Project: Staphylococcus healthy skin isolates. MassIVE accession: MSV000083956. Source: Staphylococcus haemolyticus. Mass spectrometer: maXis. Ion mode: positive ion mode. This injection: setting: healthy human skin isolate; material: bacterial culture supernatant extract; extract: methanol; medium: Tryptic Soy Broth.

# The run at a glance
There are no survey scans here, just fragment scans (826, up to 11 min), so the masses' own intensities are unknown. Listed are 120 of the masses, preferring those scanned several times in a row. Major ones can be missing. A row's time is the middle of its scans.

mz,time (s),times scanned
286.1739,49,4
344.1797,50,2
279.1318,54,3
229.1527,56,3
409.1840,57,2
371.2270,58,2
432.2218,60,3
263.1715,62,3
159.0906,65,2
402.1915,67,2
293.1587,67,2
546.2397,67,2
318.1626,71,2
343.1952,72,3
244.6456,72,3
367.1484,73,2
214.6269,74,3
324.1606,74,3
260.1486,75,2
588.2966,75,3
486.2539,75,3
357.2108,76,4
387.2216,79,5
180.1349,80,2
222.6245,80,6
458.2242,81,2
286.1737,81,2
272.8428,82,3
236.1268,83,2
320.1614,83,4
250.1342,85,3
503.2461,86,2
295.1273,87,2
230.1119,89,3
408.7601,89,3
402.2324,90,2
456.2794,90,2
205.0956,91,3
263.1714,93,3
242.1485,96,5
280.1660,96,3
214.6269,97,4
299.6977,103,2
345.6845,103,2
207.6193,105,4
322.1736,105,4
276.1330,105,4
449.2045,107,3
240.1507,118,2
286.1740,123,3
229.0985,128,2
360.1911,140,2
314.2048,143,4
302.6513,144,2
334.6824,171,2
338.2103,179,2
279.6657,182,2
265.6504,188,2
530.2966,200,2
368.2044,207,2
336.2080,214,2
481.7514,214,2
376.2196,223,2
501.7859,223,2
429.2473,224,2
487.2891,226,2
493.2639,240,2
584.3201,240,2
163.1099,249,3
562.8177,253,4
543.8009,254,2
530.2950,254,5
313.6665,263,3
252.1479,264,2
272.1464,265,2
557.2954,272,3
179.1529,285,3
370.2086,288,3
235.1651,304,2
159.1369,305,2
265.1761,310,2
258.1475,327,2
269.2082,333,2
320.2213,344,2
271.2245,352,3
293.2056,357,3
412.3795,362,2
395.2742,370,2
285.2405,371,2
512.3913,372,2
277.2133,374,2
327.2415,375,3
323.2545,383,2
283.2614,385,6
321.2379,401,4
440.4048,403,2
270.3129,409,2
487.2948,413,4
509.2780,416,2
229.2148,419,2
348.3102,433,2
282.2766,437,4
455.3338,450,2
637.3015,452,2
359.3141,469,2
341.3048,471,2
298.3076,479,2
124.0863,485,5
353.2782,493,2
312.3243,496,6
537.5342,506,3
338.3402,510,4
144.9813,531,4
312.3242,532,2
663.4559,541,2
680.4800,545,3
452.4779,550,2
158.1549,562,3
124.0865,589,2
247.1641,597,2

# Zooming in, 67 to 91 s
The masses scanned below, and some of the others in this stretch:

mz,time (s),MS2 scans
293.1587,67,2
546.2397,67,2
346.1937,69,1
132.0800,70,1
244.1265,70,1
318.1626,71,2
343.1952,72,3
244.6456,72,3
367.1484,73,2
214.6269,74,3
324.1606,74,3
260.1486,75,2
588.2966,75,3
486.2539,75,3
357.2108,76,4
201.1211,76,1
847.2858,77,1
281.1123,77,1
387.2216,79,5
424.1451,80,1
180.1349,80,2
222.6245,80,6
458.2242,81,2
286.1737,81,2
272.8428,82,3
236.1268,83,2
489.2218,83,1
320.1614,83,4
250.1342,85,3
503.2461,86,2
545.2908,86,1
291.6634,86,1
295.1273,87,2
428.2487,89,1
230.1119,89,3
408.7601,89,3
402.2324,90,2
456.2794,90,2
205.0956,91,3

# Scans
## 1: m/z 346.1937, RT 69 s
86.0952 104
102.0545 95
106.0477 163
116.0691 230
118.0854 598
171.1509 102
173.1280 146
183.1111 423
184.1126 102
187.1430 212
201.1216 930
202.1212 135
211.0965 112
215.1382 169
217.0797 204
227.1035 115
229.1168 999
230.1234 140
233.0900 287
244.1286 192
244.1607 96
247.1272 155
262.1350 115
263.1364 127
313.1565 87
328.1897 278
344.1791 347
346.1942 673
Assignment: Tentatively Glu-Val-Val, CC(C)C(NC(=O)C(NC(=O)C(N)CCC(=O)O)C(C)C)C(=O)O or a related isomer (C15H27N3O6, [M+H]+).
Fragment ions: 346.1942: C15H28N3O6+ precursor; 328.1897: C15H26N3O5+ loss of H2O; 247.1272: C10H19N2O5+ loss of C5H9NO; 244.1286: C10H18N3O4+ loss of C5H10O2; 233.0900: C12H13N2O3+; 229.1168: C10H17N2O4+ loss of C5H11NO2; 227.1035: C10H15N2O4+ loss of C5H13NO2; 217.0797: C8H13N2O5+ loss of C7H15NO; 215.1382: C10H19N2O3+ loss of C5H9NO3; 211.0965: C11H15O4+ loss of C4H13N3O2; 202.1212: C13H16NO+; 201.1216: C9H17N2O3+ loss of C6H11NO3; 187.1430: C9H19N2O2+ loss of C6H9NO4; 183.1111: C9H15N2O2+ loss of C6H13NO4; 173.1280: C8H17N2O2+ loss of C7H11NO4; 171.1509: C9H19N2O+ loss of C6H9NO5; 118.0854: C5H12NO2+; 116.0691: C5H10NO2+; 102.0545: C4H8NO2+; 86.0952: C5H12N+
Structure candidates for C15H27N3O6 [M+H]+, most likely first: Glu-Val-Val, CC(C)C(NC(=O)C(NC(=O)C(N)CCC(=O)O)C(C)C)C(=O)O, p=36%; something else, p=64%

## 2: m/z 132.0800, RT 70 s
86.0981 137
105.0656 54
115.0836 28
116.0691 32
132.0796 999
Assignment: Ion formula probably C9H10N+.

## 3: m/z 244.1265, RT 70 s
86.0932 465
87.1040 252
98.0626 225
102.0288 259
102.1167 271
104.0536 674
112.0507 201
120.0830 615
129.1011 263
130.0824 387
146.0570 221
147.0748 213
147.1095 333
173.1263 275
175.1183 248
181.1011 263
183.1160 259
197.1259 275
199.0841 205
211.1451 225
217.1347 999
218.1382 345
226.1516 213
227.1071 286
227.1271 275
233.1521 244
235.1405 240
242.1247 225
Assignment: By mass alone: 147.0748 C5H11N2O3+. No formula scored well. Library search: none.

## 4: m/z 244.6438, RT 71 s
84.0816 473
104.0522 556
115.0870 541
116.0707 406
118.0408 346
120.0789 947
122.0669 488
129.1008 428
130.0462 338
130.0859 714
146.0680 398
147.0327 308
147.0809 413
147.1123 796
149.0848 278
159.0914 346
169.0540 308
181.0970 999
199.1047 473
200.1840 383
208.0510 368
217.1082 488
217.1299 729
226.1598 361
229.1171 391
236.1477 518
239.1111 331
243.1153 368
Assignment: No formula scored well. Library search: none.

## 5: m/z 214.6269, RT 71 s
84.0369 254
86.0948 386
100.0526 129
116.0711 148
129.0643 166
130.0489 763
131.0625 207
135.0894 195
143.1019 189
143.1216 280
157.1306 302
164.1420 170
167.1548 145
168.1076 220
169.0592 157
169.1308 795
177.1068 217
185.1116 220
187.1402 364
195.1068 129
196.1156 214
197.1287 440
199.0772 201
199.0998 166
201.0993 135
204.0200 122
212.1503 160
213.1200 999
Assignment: No formula scored well. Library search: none.

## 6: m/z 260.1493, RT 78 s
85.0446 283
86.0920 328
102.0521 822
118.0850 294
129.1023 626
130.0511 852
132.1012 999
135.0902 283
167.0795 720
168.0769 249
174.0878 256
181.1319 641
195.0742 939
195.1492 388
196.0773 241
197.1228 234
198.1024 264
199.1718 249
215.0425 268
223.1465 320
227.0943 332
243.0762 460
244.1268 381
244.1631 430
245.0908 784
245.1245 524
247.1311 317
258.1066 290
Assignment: Ion formula probably C12H22NO5+. Much of the strong signal is not assigned to this ion.

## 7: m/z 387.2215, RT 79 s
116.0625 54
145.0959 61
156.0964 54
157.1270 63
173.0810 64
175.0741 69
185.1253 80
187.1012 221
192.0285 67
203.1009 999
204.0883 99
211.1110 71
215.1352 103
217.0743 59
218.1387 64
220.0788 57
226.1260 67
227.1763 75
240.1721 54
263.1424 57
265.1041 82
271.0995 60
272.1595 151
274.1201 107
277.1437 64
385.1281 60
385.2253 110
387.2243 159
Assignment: C17H31N4O6+; most likely C17H30N4O6 as [M+H]+. No structure assigned. Class: Polypeptides. A better scan would help confirm this.
Fragment ions: 387.2243: C17H31N4O6+ precursor; 274.1201: C14H16N3O3+; 272.1595: C12H22N3O4+ loss of C5H9NO2; 265.1041: C14H17O5+; 240.1721: C12H22N3O2+ loss of C5H9NO4; 227.1763: C12H23N2O2+ loss of C5H8N2O4; 226.1260: C8H20NO6+ loss of C9H11N3; 218.1387: C10H20NO4+ loss of C7H11N3O2; 211.1110: C15H15O+; 204.0883: C8H14NO5+ loss of C9H17N3O; 203.1009: C8H15N2O4+ loss of C9H16N2O2; 192.0285: C9H6NO4+; 175.0741: C11H11O2+; 145.0959: C6H13N2O2+

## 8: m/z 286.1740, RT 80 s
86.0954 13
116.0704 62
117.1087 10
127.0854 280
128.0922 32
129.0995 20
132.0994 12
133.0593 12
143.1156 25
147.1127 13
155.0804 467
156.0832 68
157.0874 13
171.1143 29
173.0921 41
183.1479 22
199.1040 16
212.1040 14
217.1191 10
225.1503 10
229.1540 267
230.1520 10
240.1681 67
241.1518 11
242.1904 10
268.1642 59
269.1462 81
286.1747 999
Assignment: Ion formula C13H24N3O4+; adduct and structure open. Class: Polypeptides.
Fragment ions: 286.1747: C13H24N3O4+ precursor; 269.1462: C13H21N2O4+ loss of NH3; 268.1642: C13H22N3O3+ loss of H2O; 240.1681: C12H22N3O2+ loss of CH2O2; 229.1540: C11H21N2O3+ loss of C2H3NO; 183.1479: C10H19N2O+ loss of C3H5NO3; 173.0921: C7H13N2O3+ loss of C6H11NO; 171.1143: C8H15N2O2+ loss of C5H9NO2; 155.0804: C7H11N2O2+ loss of C6H13NO2; 127.0854: C6H11N2O+ loss of C7H13NO3; 116.0704: C5H10NO2+ loss of C8H14N2O2

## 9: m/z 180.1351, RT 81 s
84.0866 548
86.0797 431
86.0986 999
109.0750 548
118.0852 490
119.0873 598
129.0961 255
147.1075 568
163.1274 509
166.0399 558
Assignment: Ion formula probably C9H19NNaO+. Another ion of the same compound would help confirm this. Much of the strong signal is not assigned to this ion.

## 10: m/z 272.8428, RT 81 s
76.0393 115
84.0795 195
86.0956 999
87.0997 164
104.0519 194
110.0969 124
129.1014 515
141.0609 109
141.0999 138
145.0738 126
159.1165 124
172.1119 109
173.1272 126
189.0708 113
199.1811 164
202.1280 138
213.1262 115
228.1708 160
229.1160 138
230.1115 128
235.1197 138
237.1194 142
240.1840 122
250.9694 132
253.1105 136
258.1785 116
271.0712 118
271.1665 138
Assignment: No formula scored well. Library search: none.

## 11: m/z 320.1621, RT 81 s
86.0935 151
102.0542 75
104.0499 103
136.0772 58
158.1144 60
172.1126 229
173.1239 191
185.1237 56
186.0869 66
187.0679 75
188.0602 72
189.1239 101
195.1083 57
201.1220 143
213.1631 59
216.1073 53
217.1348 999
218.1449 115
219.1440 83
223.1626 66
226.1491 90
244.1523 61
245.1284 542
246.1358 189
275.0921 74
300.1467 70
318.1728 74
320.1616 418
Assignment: C13H26N3O4S+; most likely C13H25N3O4S as [M+H]+. No structure assigned. Class: Carboxylic acids and derivatives. A better scan would help confirm this.
Fragment ions: 320.1616: C13H26N3O4S+ precursor; 244.1523: C12H22NO4+ loss of CH4N2S; 223.1626: C9H23N2O4+ loss of C4H3NS; 216.1073: C10H18NO2S+ loss of C3H8N2O2; 201.1220: C9H17N2O3+ loss of C4H9NOS; 189.1239: C8H17N2O3+ loss of C5H9NOS; 186.0869: C7H12N3O3+ loss of C6H14OS; 172.1126: C12H14N+; 104.0499: C7H6N+; 102.0542: C4H8NO2+
Structure candidates for C13H25N3O4S [M+H]+, most likely first: Met-Leu-Gly, CSCCC(N)C(=O)NC(CC(C)C)C(=O)NCC(=O)O, p=10%; Met-Ile-Gly, CCC(C)C(NC(=O)C(N)CCSC)C(=O)NCC(=O)O, p=10%; something else, p=80%

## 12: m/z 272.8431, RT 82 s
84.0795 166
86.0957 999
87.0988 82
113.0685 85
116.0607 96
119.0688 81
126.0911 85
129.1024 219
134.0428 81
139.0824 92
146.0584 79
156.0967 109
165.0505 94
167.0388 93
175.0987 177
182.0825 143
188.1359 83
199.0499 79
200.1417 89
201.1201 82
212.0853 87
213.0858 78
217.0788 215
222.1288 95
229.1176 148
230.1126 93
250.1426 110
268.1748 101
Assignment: No formula scored well. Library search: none.

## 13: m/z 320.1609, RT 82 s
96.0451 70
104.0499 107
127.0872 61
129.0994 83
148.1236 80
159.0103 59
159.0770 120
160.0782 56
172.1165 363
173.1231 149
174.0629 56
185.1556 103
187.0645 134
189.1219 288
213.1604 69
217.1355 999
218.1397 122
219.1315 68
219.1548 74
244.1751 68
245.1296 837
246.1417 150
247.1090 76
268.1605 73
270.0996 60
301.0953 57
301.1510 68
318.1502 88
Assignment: C13H26N3O4S+; most likely C13H25N3O4S as [M+H]+. No structure assigned. Class: Carboxylic acids and derivatives. A better scan would help confirm this.
Fragment ions: 247.1090: C10H19N2O3S+ loss of C3H7NO; 246.1417: C10H20N3O4+ loss of C3H6S; 245.1296: C11H21N2O2S+ loss of C2H5NO2; 219.1548: C10H23N2OS+ loss of C3H3NO3; 219.1315: C9H19N2O4+ loss of C4H7NS; 213.1604: C11H21N2O2+ loss of C2H5NO2S; 189.1219: C8H17N2O3+ loss of C5H9NOS; 185.1556: C11H21O2+ loss of C2H5N3O2S; 172.1165: C9H18NS+ loss of C4H8N2O4; 159.0770: C6H11N2O3+ loss of C7H15NOS; 159.0103: C6H7O3S+ loss of C7H19N3O; 127.0872: C6H11N2O+ loss of C7H15NO3S; 104.0499: C7H6N+; 96.0451: C5H6NO+
Structure candidates for C13H25N3O4S [M+H]+, most likely first: Met-Leu-Gly, CSCCC(N)C(=O)NC(CC(C)C)C(=O)NCC(=O)O, p=9%; Met-Ile-Gly, CCC(C)C(NC(=O)C(N)CCSC)C(=O)NCC(=O)O, p=9%; something else, p=82%

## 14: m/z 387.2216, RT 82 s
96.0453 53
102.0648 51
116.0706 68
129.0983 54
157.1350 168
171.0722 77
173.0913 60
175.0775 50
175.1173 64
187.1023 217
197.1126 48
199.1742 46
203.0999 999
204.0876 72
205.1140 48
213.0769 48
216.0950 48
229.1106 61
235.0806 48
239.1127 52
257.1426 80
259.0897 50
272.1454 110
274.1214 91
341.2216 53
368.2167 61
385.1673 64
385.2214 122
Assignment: C17H31N4O6+; most likely C17H30N4O6 as [M+H]+. No structure assigned. Class: Polypeptides. A better scan would help confirm this.
Fragment ions: 341.2216: C16H29N4O4+ loss of CH2O2; 274.1214: C14H16N3O3+; 259.0897: C10H15N2O6+ loss of C7H16N2; 257.1426: C7H21N4O6+ loss of C10H10; 239.1127: C10H15N4O3+ loss of C7H16O3; 213.0769: C10H13O5+ loss of C7H18N4O; 204.0876: C8H14NO5+ loss of C9H17N3O; 203.0999: C8H15N2O4+ loss of C9H16N2O2; 197.1126: C6H17N2O5+ loss of C11H14N2O; 175.1173: C6H15N4O2+; 173.0913: C7H13N2O3+; 157.1350: C8H17N2O+; 116.0706: C5H10NO2+; 102.0648: C3H8N3O+; 96.0453: C5H6NO+

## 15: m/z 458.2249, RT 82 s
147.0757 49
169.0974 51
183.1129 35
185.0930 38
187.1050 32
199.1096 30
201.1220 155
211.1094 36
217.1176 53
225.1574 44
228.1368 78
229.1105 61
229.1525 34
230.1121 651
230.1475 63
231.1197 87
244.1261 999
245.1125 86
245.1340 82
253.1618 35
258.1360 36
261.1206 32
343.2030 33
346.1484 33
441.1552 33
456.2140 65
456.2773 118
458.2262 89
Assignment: C19H32N5O8+; most likely C19H31N5O8 as [M+H]+. No structure assigned. A better scan would help confirm this.
Fragment ions: 458.2262: C19H32N5O8+ precursor; 245.1125: C10H17N2O5+; 231.1197: C11H19O5+; 230.1475: C10H20N3O3+; 230.1121: C9H16N3O4+; 229.1105: C12H13N4O+; 228.1368: C15H18NO+; 217.1176: C9H17N2O4+; 201.1220: C9H17N2O3+; 169.0974: C8H13N2O2+; 147.0757: C5H11N2O3+
Structure candidates for C19H31N5O8 [M+H]+, most likely first: CC(C)C(NC(=O)C(N)CCC(=O)O)C(=O)N1CCCC1C(=O)NC(CC(N)=O)C(=O)O (in silico), p=11%; something else, p=89%

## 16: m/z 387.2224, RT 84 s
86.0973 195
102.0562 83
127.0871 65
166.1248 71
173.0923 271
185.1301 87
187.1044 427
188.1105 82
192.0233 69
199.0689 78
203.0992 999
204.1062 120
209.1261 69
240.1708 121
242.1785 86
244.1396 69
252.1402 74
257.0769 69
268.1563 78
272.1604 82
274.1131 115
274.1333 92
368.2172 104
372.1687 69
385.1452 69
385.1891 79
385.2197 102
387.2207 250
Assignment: Ion formula C17H31N4O6+; adduct and structure open. A better scan would help confirm this.

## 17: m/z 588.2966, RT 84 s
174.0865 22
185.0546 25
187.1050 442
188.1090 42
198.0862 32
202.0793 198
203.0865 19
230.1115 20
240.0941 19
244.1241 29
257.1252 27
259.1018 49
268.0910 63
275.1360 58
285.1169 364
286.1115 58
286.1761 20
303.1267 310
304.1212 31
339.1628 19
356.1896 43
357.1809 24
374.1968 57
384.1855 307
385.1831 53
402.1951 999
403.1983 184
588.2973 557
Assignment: Ion formula probably C24H42N7O10+. Class: Carboxylic acids and derivatives.

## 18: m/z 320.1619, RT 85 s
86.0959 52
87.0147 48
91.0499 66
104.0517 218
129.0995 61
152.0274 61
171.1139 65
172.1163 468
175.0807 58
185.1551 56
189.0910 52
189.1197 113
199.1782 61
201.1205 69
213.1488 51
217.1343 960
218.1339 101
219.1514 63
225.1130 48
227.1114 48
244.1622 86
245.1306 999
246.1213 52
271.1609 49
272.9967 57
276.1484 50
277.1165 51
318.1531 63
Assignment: C13H26N3O4S+; most likely C13H25N3O4S as [M+H]+. No structure assigned. Class: Carboxylic acids and derivatives.
Fragment ions: 245.1306: C11H21N2O2S+ loss of C2H5NO2; 227.1114: C12H19O2S+ loss of CH7N3O2; 213.1488: C12H21O3+ loss of CH5N3OS; 199.1782: C11H23N2O+ loss of C2H3NO3S; 189.0910: C12H13O2+; 185.1551: C11H21O2+ loss of C2H5N3O2S; 172.1163: C9H18NS+ loss of C4H8N2O4; 171.1139: C8H15N2O2+ loss of C5H11NO2S; 152.0274: C6H6N3S+; 104.0517: C4H10NS+; 91.0499: C2H7N2O2+; 86.0959: C5H12N+
Structure candidates for C13H25N3O4S [M+H]+, most likely first: Met-Leu-Gly, CSCCC(N)C(=O)NC(CC(C)C)C(=O)NCC(=O)O, p=12%; Met-Ile-Gly, CCC(C)C(NC(=O)C(N)CCSC)C(=O)NCC(=O)O, p=11%; something else, p=77%

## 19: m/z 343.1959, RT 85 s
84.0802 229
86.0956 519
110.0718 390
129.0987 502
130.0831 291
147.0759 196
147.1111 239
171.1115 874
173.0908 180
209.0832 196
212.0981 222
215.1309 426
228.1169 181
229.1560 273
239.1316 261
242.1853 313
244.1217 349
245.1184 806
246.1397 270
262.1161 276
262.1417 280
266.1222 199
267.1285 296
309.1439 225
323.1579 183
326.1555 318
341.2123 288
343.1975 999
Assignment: Ion formula probably C15H27N4O5+. A better scan would help confirm this.
Fragment ions: 343.1975: C15H27N4O5+ precursor; 262.1161: C13H16N3O3+; 242.1853: C12H24N3O2+ loss of C3H3NO3; 239.1316: C14H15N4+; 229.1560: C11H21N2O3+ loss of C4H6N2O2; 173.0908: C7H13N2O3+ loss of C8H14N2O2; 171.1115: C8H15N2O2+ loss of C7H12N2O3; 147.1111: C6H15N2O2+ loss of C9H12N2O3; 147.0759: C5H11N2O3+ loss of C10H16N2O2; 110.0718: C5H8N3+; 86.0956: C5H12N+; 84.0802: C5H10N+

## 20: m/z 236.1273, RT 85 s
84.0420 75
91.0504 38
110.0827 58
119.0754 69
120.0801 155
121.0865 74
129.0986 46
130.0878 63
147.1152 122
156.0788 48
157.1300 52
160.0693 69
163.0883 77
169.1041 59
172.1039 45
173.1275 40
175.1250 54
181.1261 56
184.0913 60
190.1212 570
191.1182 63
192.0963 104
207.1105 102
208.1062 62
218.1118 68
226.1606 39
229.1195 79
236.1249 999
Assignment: C13H18NO3+; most likely C13H17NO3 as [M+H]+. No structure assigned.
Fragment ions: 190.1212: C12H16NO+ loss of CH2O2; 156.0788: C11H10N+; 147.1152: C11H15+ loss of C2H3NO3; 130.0878: C6H12NO2+ loss of C7H6O; 121.0865: C5H13O3+ loss of C8H5N; 120.0801: C8H10N+ loss of C5H8O3

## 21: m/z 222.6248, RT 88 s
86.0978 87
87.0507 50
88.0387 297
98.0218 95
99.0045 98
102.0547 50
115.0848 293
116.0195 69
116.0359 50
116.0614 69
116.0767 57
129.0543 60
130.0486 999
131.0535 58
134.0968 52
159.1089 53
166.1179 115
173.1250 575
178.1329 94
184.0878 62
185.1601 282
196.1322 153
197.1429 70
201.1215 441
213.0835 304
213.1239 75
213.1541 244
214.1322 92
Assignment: No formula scored well. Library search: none.

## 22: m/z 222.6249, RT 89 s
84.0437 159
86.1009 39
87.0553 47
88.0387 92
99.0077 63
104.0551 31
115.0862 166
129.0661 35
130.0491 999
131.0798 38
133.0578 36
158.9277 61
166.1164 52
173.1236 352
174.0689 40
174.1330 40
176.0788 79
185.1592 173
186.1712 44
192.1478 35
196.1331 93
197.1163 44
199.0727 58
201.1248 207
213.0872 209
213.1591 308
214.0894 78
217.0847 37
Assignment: No formula scored well. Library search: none.

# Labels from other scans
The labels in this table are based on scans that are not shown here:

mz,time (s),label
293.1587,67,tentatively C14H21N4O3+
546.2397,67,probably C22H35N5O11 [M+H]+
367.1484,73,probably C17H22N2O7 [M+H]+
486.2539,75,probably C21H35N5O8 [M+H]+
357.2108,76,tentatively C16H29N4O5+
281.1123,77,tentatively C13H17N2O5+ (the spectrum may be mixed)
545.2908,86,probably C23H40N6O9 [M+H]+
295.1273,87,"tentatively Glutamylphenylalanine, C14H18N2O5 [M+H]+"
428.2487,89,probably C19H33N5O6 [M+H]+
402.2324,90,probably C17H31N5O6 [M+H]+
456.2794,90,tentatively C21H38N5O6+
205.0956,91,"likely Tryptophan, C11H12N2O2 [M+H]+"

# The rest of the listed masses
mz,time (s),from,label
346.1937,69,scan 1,"tentatively Glu-Val-Val or an isomer, C15H27N3O6 [M+H]+"
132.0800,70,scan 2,tentatively C9H10N+
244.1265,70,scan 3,unknown
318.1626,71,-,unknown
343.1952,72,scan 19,tentatively C15H27N4O5+
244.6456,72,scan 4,unknown
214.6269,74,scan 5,unknown
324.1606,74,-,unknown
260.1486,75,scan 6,tentatively C12H22NO5+ (the spectrum may be mixed)
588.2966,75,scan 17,tentatively C24H42N7O10+
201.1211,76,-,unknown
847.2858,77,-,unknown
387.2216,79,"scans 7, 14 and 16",probably C17H30N4O6 [M+H]+
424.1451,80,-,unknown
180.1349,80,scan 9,tentatively C9H19NNaO+ (the spectrum may be mixed)
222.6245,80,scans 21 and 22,unknown
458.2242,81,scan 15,probably C19H31N5O8 [M+H]+
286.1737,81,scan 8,C13H24N3O4+
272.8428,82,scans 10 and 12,unknown
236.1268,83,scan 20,probably C13H17NO3 [M+H]+
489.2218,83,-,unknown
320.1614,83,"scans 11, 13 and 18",probably C13H25N3O4S [M+H]+
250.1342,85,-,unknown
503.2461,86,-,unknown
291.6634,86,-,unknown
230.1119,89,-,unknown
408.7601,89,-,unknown